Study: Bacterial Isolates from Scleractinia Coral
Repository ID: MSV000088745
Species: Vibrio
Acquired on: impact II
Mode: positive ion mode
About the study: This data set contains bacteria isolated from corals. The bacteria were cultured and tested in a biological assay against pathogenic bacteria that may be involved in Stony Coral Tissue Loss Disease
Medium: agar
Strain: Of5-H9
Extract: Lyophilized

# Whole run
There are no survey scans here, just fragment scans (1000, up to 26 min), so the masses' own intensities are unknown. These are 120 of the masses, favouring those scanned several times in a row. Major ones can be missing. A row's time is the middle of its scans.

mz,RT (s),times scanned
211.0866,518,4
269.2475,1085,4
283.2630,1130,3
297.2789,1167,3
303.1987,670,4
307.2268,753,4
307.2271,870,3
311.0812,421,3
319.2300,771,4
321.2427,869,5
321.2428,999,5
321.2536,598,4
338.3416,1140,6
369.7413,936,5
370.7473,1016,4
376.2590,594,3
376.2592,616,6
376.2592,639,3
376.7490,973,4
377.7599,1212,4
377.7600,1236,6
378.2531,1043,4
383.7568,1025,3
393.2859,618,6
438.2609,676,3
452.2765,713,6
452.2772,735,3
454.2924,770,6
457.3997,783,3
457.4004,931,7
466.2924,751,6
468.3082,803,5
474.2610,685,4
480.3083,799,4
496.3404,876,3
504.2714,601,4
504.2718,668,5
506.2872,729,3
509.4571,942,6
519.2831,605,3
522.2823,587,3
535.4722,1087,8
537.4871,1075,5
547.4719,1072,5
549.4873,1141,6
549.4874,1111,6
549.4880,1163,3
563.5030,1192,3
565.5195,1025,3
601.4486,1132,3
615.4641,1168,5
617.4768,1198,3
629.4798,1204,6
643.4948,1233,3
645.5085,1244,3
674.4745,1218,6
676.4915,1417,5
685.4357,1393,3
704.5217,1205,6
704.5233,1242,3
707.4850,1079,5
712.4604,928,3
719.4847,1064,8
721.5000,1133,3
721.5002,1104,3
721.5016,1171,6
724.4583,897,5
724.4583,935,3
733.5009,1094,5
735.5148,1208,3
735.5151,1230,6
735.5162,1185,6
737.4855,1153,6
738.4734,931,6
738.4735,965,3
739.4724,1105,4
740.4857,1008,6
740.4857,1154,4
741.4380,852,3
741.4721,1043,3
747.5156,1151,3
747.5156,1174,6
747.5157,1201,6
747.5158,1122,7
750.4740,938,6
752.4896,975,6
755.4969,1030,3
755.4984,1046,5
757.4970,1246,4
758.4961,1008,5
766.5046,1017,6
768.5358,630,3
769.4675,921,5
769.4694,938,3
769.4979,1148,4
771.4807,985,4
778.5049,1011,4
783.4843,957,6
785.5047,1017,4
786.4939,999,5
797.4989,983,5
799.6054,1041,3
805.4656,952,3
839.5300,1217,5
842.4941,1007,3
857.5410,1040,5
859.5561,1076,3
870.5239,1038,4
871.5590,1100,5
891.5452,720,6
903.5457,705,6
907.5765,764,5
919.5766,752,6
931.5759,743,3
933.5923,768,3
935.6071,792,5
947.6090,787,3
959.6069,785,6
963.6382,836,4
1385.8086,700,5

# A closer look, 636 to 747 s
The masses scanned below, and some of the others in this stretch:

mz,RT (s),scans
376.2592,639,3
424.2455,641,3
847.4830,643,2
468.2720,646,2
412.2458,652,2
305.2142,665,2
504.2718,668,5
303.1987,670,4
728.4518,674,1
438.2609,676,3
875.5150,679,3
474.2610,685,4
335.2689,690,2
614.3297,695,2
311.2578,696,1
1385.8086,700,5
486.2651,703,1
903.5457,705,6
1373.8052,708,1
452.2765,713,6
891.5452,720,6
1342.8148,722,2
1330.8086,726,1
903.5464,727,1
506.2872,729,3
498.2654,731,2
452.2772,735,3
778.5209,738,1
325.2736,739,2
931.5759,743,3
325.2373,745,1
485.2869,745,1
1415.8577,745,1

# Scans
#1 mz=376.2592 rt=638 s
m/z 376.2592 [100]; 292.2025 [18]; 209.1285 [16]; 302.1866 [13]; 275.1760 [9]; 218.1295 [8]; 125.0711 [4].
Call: Tentatively CC(C)(C)C(=O)Nc1cc(NC(=O)C(C)(C)C)cc(NC(=O)C(C)(C)C)c1 (C21H33N3O3, [M+H]+). Confidence 0.68.
Assigned peaks:
  376.2592 = precursor
  302.1866 = C17H24N3O2+
  292.2025 = C16H26N3O2+
  275.1760 = C16H23N2O2+
  218.1295 = C12H16N3O+
  209.1285 = C11H17N2O2+
  125.0711 = C6H9N2O+
Candidates for C21H33N3O3 [M+H]+, with the chance of each:
  68% CC(C)(C)C(=O)Nc1cc(NC(=O)C(C)(C)C)cc(NC(=O)C(C)(C)C)c1
  32% something else

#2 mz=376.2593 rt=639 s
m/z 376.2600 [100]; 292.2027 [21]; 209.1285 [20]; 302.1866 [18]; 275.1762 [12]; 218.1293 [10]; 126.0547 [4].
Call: Tentatively CC(C)(C)C(=O)Nc1cc(NC(=O)C(C)(C)C)cc(NC(=O)C(C)(C)C)c1 (C21H33N3O3, [M+H]+). Confidence 0.68.
Assigned peaks:
  376.2600 = precursor
  302.1866 = C17H24N3O2+
  292.2027 = C16H26N3O2+
  275.1762 = C16H23N2O2+
  218.1293 = C12H16N3O+
  209.1285 = C11H17N2O2+
  126.0547 = C6H8NO2+
Candidates for C21H33N3O3 [M+H]+, with the chance of each:
  68% CC(C)(C)C(=O)Nc1cc(NC(=O)C(C)(C)C)cc(NC(=O)C(C)(C)C)c1
  32% something else

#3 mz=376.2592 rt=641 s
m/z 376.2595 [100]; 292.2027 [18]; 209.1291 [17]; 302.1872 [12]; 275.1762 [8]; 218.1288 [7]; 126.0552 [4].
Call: Tentatively CC(C)(C)C(=O)Nc1cc(NC(=O)C(C)(C)C)cc(NC(=O)C(C)(C)C)c1 (C21H33N3O3, [M+H]+). Confidence 0.68.
Assigned peaks:
  376.2595 = precursor
  302.1872 = C17H24N3O2+
  292.2027 = C16H26N3O2+
  275.1762 = C16H23N2O2+
  218.1288 = C12H16N3O+
  209.1291 = C11H17N2O2+
  126.0552 = C6H8NO2+
Candidates for C21H33N3O3 [M+H]+, with the chance of each:
  68% CC(C)(C)C(=O)Nc1cc(NC(=O)C(C)(C)C)cc(NC(=O)C(C)(C)C)c1
  32% something else

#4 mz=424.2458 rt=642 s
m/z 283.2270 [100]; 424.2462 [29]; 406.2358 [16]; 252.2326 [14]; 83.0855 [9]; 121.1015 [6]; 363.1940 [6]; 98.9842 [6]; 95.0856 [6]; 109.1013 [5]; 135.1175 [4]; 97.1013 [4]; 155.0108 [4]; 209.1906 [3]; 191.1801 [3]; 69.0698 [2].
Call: lysophosphatidylethanolamine; LPE 14:1; C19H38NO7P; [M+H]+.
Assigned peaks:
  424.2462 = precursor
  406.2358 = C19H37NO6P+
  363.1940 = C17H32O6P+
  283.2270 = C17H31O3+
  252.2326 = C16H30NO+
  135.1175 = C10H15+
  109.1013 = C8H13+
  98.9842 = H4O4P+
  97.1013 = C7H13+
  95.0856 = C7H11+
  83.0855 = C6H11+

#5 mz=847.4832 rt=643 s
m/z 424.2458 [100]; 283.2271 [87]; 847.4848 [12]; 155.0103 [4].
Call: Elutes with scan 4, and together they fit one molecule, C19H38NO7P, as [M+H]+ there and [2M+H]+ here. Tentatively the lipid LPE 14:1 (C19H38NO7P, [2M+H]+). This ion alone may not settle the call. Confidence 0.66.
Assigned peaks:
  847.4848 = precursor
  424.2458 = C19H39NO7P+
  283.2271 = C17H31O3+

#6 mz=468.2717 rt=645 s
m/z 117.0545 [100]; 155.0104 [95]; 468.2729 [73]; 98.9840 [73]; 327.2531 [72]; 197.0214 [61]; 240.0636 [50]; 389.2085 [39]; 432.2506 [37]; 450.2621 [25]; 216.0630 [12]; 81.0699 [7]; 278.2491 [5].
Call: Tentatively the lipid LPE 16:1;O (C21H42NO8P, [M+H]+). Confidence 0.84.
Assigned peaks:
  468.2729 = precursor
  450.2621 = C21H41NO7P+
  432.2506 = C21H39NO6P+
  389.2085 = C19H34O6P+
  327.2531 = C19H35O4+
  278.2491 = C18H32NO+
  240.0636 = C7H15NO6P+
  216.0630 = C5H15NO6P+
  197.0214 = C5H10O6P+
  155.0104 = C3H8O5P+
  117.0545 = C5H9O3+
  98.9840 = H4O4P+
  81.0699 = C6H9+

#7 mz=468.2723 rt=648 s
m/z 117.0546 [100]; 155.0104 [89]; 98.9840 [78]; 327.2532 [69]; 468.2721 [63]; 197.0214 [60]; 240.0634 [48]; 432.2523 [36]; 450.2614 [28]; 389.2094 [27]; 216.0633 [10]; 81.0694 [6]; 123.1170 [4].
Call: Tentatively the lipid LPE 16:1;O (C21H42NO8P, [M+H]+). Confidence 0.84.
Assigned peaks:
  468.2721 = precursor
  450.2614 = C21H41NO7P+
  432.2523 = C21H39NO6P+
  389.2094 = C19H34O6P+
  327.2532 = C19H35O4+
  240.0634 = C7H15NO6P+
  216.0633 = C5H15NO6P+
  197.0214 = C5H10O6P+
  155.0104 = C3H8O5P+
  117.0546 = C5H9O3+
  98.9840 = H4O4P+
  81.0694 = C6H9+

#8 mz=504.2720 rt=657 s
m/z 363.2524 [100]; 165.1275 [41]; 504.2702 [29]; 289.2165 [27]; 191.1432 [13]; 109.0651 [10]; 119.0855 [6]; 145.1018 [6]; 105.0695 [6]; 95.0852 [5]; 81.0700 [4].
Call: Tentative composition C24H43NO8P+. Confidence 0.77.
Assigned peaks:
  504.2702 = precursor
  363.2524 = C22H35O4+
  289.2165 = C19H29O2+
  191.1432 = C13H19O+
  165.1275 = C11H17O+
  145.1018 = C11H13+
  119.0855 = C9H11+
  109.0651 = C7H9O+
  105.0695 = C8H9+
  95.0852 = C7H11+
  81.0700 = C6H9+

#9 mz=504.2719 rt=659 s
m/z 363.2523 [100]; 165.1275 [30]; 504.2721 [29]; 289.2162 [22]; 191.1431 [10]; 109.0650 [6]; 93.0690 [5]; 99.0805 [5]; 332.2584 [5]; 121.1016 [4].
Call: Tentative composition C24H43NO8P+. Confidence 0.77.
Assigned peaks:
  504.2721 = precursor
  363.2523 = C22H35O4+
  332.2584 = C21H34NO2+
  289.2162 = C19H29O2+
  191.1431 = C13H19O+
  165.1275 = C11H17O+
  109.0650 = C7H9O+
  99.0805 = C6H11O+
  93.0690 = C7H9+

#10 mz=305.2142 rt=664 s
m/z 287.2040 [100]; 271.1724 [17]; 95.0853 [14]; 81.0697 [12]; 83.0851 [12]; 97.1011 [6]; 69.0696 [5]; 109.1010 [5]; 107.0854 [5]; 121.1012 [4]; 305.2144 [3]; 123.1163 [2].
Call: Ion C16H33O3S+, likely [M+H]+ of C16H32O3S; structure open. Confidence 0.70.
Assigned peaks:
  305.2144 = precursor
  287.2040 = C16H31O2S+
  271.1724 = C15H27O2S+
  109.1010 = C8H13+
  107.0854 = C8H11+
  97.1011 = C7H13+
  95.0853 = C7H11+
  83.0851 = C6H11+
  81.0697 = C6H9+
  69.0696 = C5H9+

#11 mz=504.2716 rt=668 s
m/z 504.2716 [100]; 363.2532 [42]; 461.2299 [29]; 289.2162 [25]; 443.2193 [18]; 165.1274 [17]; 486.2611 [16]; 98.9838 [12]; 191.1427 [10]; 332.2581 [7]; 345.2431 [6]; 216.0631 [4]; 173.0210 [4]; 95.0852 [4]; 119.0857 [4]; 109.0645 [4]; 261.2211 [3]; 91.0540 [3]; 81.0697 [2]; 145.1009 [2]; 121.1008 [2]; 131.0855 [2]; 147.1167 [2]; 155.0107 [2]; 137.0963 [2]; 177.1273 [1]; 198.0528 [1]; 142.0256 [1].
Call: Ion C24H43NO8P+, likely [M+H]+ of C24H42NO8P; structure open. Confidence 0.85. Likely class: Glycerophospholipids.
Assigned peaks:
  504.2716 = precursor
  486.2611 = C24H41NO7P+
  461.2299 = C22H38O8P+
  443.2193 = C22H36O7P+
  363.2532 = C22H35O4+
  345.2431 = C22H33O3+
  332.2581 = C21H34NO2+
  289.2162 = C19H29O2+
  261.2211 = C18H29O+
  216.0631 = C5H15NO6P+
  191.1427 = C13H19O+
  173.0210 = C3H10O6P+
  165.1274 = C11H17O+
  147.1167 = C11H15+
  145.1009 = C11H13+
  131.0855 = C10H11+
  119.0857 = C9H11+
  109.0645 = C7H9O+
  98.9838 = H4O4P+
  95.0852 = C7H11+
  91.0540 = C7H7+
  81.0697 = C6H9+

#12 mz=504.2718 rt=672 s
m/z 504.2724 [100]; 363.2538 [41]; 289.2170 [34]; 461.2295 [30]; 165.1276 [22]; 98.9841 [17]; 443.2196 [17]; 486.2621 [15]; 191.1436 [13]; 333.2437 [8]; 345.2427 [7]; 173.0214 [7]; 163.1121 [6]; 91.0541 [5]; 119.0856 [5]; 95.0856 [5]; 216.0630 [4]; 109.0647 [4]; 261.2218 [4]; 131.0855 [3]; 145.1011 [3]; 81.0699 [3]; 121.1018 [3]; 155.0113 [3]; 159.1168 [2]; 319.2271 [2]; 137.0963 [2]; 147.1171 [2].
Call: Ion C24H43NO8P+, likely [M+H]+ of C24H42NO8P; structure open. Confidence 0.83.
Assigned peaks:
  504.2724 = precursor
  486.2621 = C24H41NO7P+
  461.2295 = C22H38O8P+
  443.2196 = C22H36O7P+
  363.2538 = C22H35O4+
  345.2427 = C22H33O3+
  333.2437 = C21H33O3+
  319.2271 = C20H31O3+
  289.2170 = C19H29O2+
  261.2218 = C18H29O+
  216.0630 = C5H15NO6P+
  191.1436 = C13H19O+
  173.0214 = C3H10O6P+
  165.1276 = C11H17O+
  163.1121 = C11H15O+
  159.1168 = C12H15+
  155.0113 = C3H8O5P+
  147.1171 = C11H15+
  145.1011 = C11H13+
  137.0963 = C9H13O+
  131.0855 = C10H11+
  119.0856 = C9H11+
  109.0647 = C7H9O+
  98.9841 = H4O4P+
  95.0856 = C7H11+
  91.0541 = C7H7+
  81.0699 = C6H9+

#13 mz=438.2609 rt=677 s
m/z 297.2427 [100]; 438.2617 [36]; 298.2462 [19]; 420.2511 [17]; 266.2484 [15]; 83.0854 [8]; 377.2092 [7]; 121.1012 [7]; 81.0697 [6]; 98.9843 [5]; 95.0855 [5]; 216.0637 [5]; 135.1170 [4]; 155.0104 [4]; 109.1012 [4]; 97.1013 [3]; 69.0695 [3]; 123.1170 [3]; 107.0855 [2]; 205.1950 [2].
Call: Lipid: LPE 15:1 (C20H40NO7P, [M+H]+).
Assigned peaks:
  438.2617 = precursor
  420.2511 = C20H39NO6P+
  377.2092 = C18H34O6P+
  297.2427 = C18H33O3+
  266.2484 = C17H32NO+
  216.0637 = C5H15NO6P+
  155.0104 = C3H8O5P+
  135.1170 = C10H15+
  98.9843 = H4O4P+
  95.0855 = C7H11+
  83.0854 = C6H11+
  81.0697 = C6H9+

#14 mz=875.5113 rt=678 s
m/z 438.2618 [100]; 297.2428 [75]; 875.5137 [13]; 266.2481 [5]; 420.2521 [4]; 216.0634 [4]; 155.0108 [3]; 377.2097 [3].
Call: Comes out with scan 13, and together they fit one molecule, C20H40NO7P, as [M+H]+ there and [2M+H]+ here. So this ion is probably C40H81N2O14P2+.
Assigned peaks:
  875.5137 = precursor
  438.2618 = C20H41NO7P+
  297.2428 = C18H33O3+
  266.2481 = C17H32NO+

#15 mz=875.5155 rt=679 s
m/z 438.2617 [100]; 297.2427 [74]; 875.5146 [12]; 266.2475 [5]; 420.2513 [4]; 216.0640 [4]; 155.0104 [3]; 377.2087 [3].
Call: Comes out with scan 13, and together they fit one molecule, C20H40NO7P, as [M+H]+ there and [2M+H]+ here. That would make the ion C40H81N2O14P2+.
Assigned peaks:
  875.5146 = precursor
  438.2617 = C20H41NO7P+
  420.2513 = C20H39NO6P+
  297.2427 = C18H33O3+
  266.2475 = C17H32NO+

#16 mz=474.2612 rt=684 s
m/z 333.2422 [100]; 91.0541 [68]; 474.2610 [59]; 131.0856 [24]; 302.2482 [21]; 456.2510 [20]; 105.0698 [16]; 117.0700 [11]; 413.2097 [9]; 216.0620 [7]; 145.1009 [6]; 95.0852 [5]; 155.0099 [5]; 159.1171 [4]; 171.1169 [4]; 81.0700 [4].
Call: Fragments are those of a lysophosphatidylethanolamine. Mass fits LPE 18:4, C23H40NO7P, as [M+H]+.
Assigned peaks:
  474.2610 = precursor
  456.2510 = C23H39NO6P+
  413.2097 = C21H34O6P+
  333.2422 = C21H33O3+
  302.2482 = C20H32NO+
  155.0099 = C3H8O5P+
  145.1009 = C11H13+
  131.0856 = C10H11+
  117.0700 = C9H9+
  105.0698 = C8H9+
  95.0852 = C7H11+
  91.0541 = C7H7+

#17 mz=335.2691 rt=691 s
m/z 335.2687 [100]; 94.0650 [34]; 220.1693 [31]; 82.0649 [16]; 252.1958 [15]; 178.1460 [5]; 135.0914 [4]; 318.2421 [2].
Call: Tentative composition C20H35N2O2+. Confidence 0.79.
Assigned peaks:
  335.2687 = precursor
  318.2421 = C20H32NO2+
  252.1958 = C15H26NO2+
  220.1693 = C14H22NO+
  178.1460 = C11H18N2+•
  135.0914 = C8H11N2+
  94.0650 = C6H8N+
  82.0649 = C5H8N+

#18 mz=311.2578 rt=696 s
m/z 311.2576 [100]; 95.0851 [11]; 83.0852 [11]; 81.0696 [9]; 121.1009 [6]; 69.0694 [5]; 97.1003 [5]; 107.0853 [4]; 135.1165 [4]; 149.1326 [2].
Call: The ion is C19H35O3+. Confidence 1.00.
Assigned peaks:
  311.2576 = precursor
  149.1326 = C11H17+
  135.1165 = C10H15+
  107.0853 = C8H11+
  97.1003 = C7H13+
  95.0851 = C7H11+
  83.0852 = C6H11+
  81.0696 = C6H9+
  69.0694 = C5H9+

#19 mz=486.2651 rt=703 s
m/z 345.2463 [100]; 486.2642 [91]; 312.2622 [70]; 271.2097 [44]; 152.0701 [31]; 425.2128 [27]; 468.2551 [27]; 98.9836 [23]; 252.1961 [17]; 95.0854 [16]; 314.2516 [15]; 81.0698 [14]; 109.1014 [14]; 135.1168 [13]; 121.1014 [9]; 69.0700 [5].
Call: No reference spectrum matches. No confident formula. Precursor loses H2O to 468.2551, C2H8NO4P to 345.2463. By mass alone: 135.1168 C10H15+, 109.1014 C8H13+, 95.0854 C7H11+, 81.0698 C6H9+, 69.0700 C5H9+.

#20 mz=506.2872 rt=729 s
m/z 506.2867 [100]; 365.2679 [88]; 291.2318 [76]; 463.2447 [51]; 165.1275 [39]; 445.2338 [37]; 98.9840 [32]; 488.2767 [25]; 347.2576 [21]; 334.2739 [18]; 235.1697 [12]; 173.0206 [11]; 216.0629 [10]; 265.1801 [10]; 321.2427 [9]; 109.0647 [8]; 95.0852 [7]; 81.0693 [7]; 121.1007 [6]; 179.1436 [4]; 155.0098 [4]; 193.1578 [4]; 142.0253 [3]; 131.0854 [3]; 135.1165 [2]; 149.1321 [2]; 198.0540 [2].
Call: Ion C24H45NO8P+, likely [M+H]+ of C24H44NO8P; structure open. Confidence 0.99.
Assigned peaks:
  506.2867 = precursor
  488.2767 = C24H43NO7P+
  463.2447 = C22H40O8P+
  445.2338 = C22H38O7P+
  365.2679 = C22H37O4+
  347.2576 = C22H35O3+
  334.2739 = C21H36NO2+
  321.2427 = C20H33O3+
  291.2318 = C19H31O2+
  265.1801 = C16H25O3+
  235.1697 = C15H23O2+
  216.0629 = C5H15NO6P+
  179.1436 = C12H19O+
  173.0206 = C3H10O6P+
  165.1275 = C11H17O+
  155.0098 = C3H8O5P+
  109.0647 = C7H9O+
  98.9840 = H4O4P+
  95.0852 = C7H11+
  81.0693 = C6H9+
Candidates for C24H44NO8P [M+H]+, with the chance of each:
  11% CCCCCc1cc(C)c(CCCCCCCCC(=O)OCC(O)COP(=O)(O)OCCN)o1 (in silico)
  3% CCCCCc1cc(C)c(CCCCCCCCC(=O)OC(CO)COP(=O)(O)OCCN)o1 (in silico)
  86% something else

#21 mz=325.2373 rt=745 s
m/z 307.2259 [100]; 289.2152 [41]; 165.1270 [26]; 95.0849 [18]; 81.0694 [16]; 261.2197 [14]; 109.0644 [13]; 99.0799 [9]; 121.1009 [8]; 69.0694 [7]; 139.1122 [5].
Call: Ion C19H33O4+, likely [M+H]+ of C19H32O4; structure open. Confidence 0.91.
Assigned peaks:
  307.2259 = C19H31O3+
  289.2152 = C19H29O2+
  165.1270 = C11H17O+
  139.1122 = C9H15O+
  109.0644 = C7H9O+
  99.0799 = C6H11O+
  95.0849 = C7H11+
  81.0694 = C6H9+
  69.0694 = C5H9+

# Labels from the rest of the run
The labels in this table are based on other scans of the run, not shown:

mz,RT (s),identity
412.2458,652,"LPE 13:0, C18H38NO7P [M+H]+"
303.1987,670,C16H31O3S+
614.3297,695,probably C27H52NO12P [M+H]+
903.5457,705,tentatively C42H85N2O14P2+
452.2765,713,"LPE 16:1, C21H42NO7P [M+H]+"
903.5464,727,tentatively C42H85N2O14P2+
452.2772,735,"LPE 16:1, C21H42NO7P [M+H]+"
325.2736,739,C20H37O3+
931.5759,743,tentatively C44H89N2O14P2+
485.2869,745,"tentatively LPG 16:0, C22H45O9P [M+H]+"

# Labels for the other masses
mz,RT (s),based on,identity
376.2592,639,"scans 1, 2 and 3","tentatively CC(C)(C)C(=O)Nc1cc(NC(=O)C(C)(C)C)cc(NC(=O)C(C)(C)C)c1, C21H33N3O3 [M+H]+, usually a lab contaminant"
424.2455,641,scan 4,"LPE 14:1, C19H38NO7P [M+H]+"
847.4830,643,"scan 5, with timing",probably [2M+H]+ of the molecule that gives 424.2455 (LPE 14:1)
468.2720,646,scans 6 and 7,"tentatively LPE 16:1;O, C21H42NO8P [M+H]+"
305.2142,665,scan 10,probably C16H32O3S [M+H]+
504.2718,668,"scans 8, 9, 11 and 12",probably C24H42NO8P [M+H]+
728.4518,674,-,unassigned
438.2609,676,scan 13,"LPE 15:1, C20H40NO7P [M+H]+"
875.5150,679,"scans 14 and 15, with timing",probably [2M+H]+ of the molecule that gives 438.2609 (LPE 15:1)
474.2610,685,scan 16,"LPE 18:4, C23H40NO7P [M+H]+"
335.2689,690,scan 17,tentatively C20H35N2O2+
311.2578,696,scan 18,C19H35O3+
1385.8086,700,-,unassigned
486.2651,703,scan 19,unassigned
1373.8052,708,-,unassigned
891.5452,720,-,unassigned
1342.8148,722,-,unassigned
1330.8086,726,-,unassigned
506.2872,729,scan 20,probably C24H44NO8P [M+H]+
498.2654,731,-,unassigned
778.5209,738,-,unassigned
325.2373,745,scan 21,probably C19H32O4 [M+H]+
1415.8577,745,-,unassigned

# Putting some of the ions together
- At 641 s, 2 masses probably come from one molecule, LPE 14:1 (C19H38NO7P): 424.2455 [M+H]+ and 847.4830 [2M+H]+.
- At 676 s, 2 masses probably come from one molecule, LPE 15:1 (C20H40NO7P): 438.2609 [M+H]+ and 875.5150 [2M+H]+.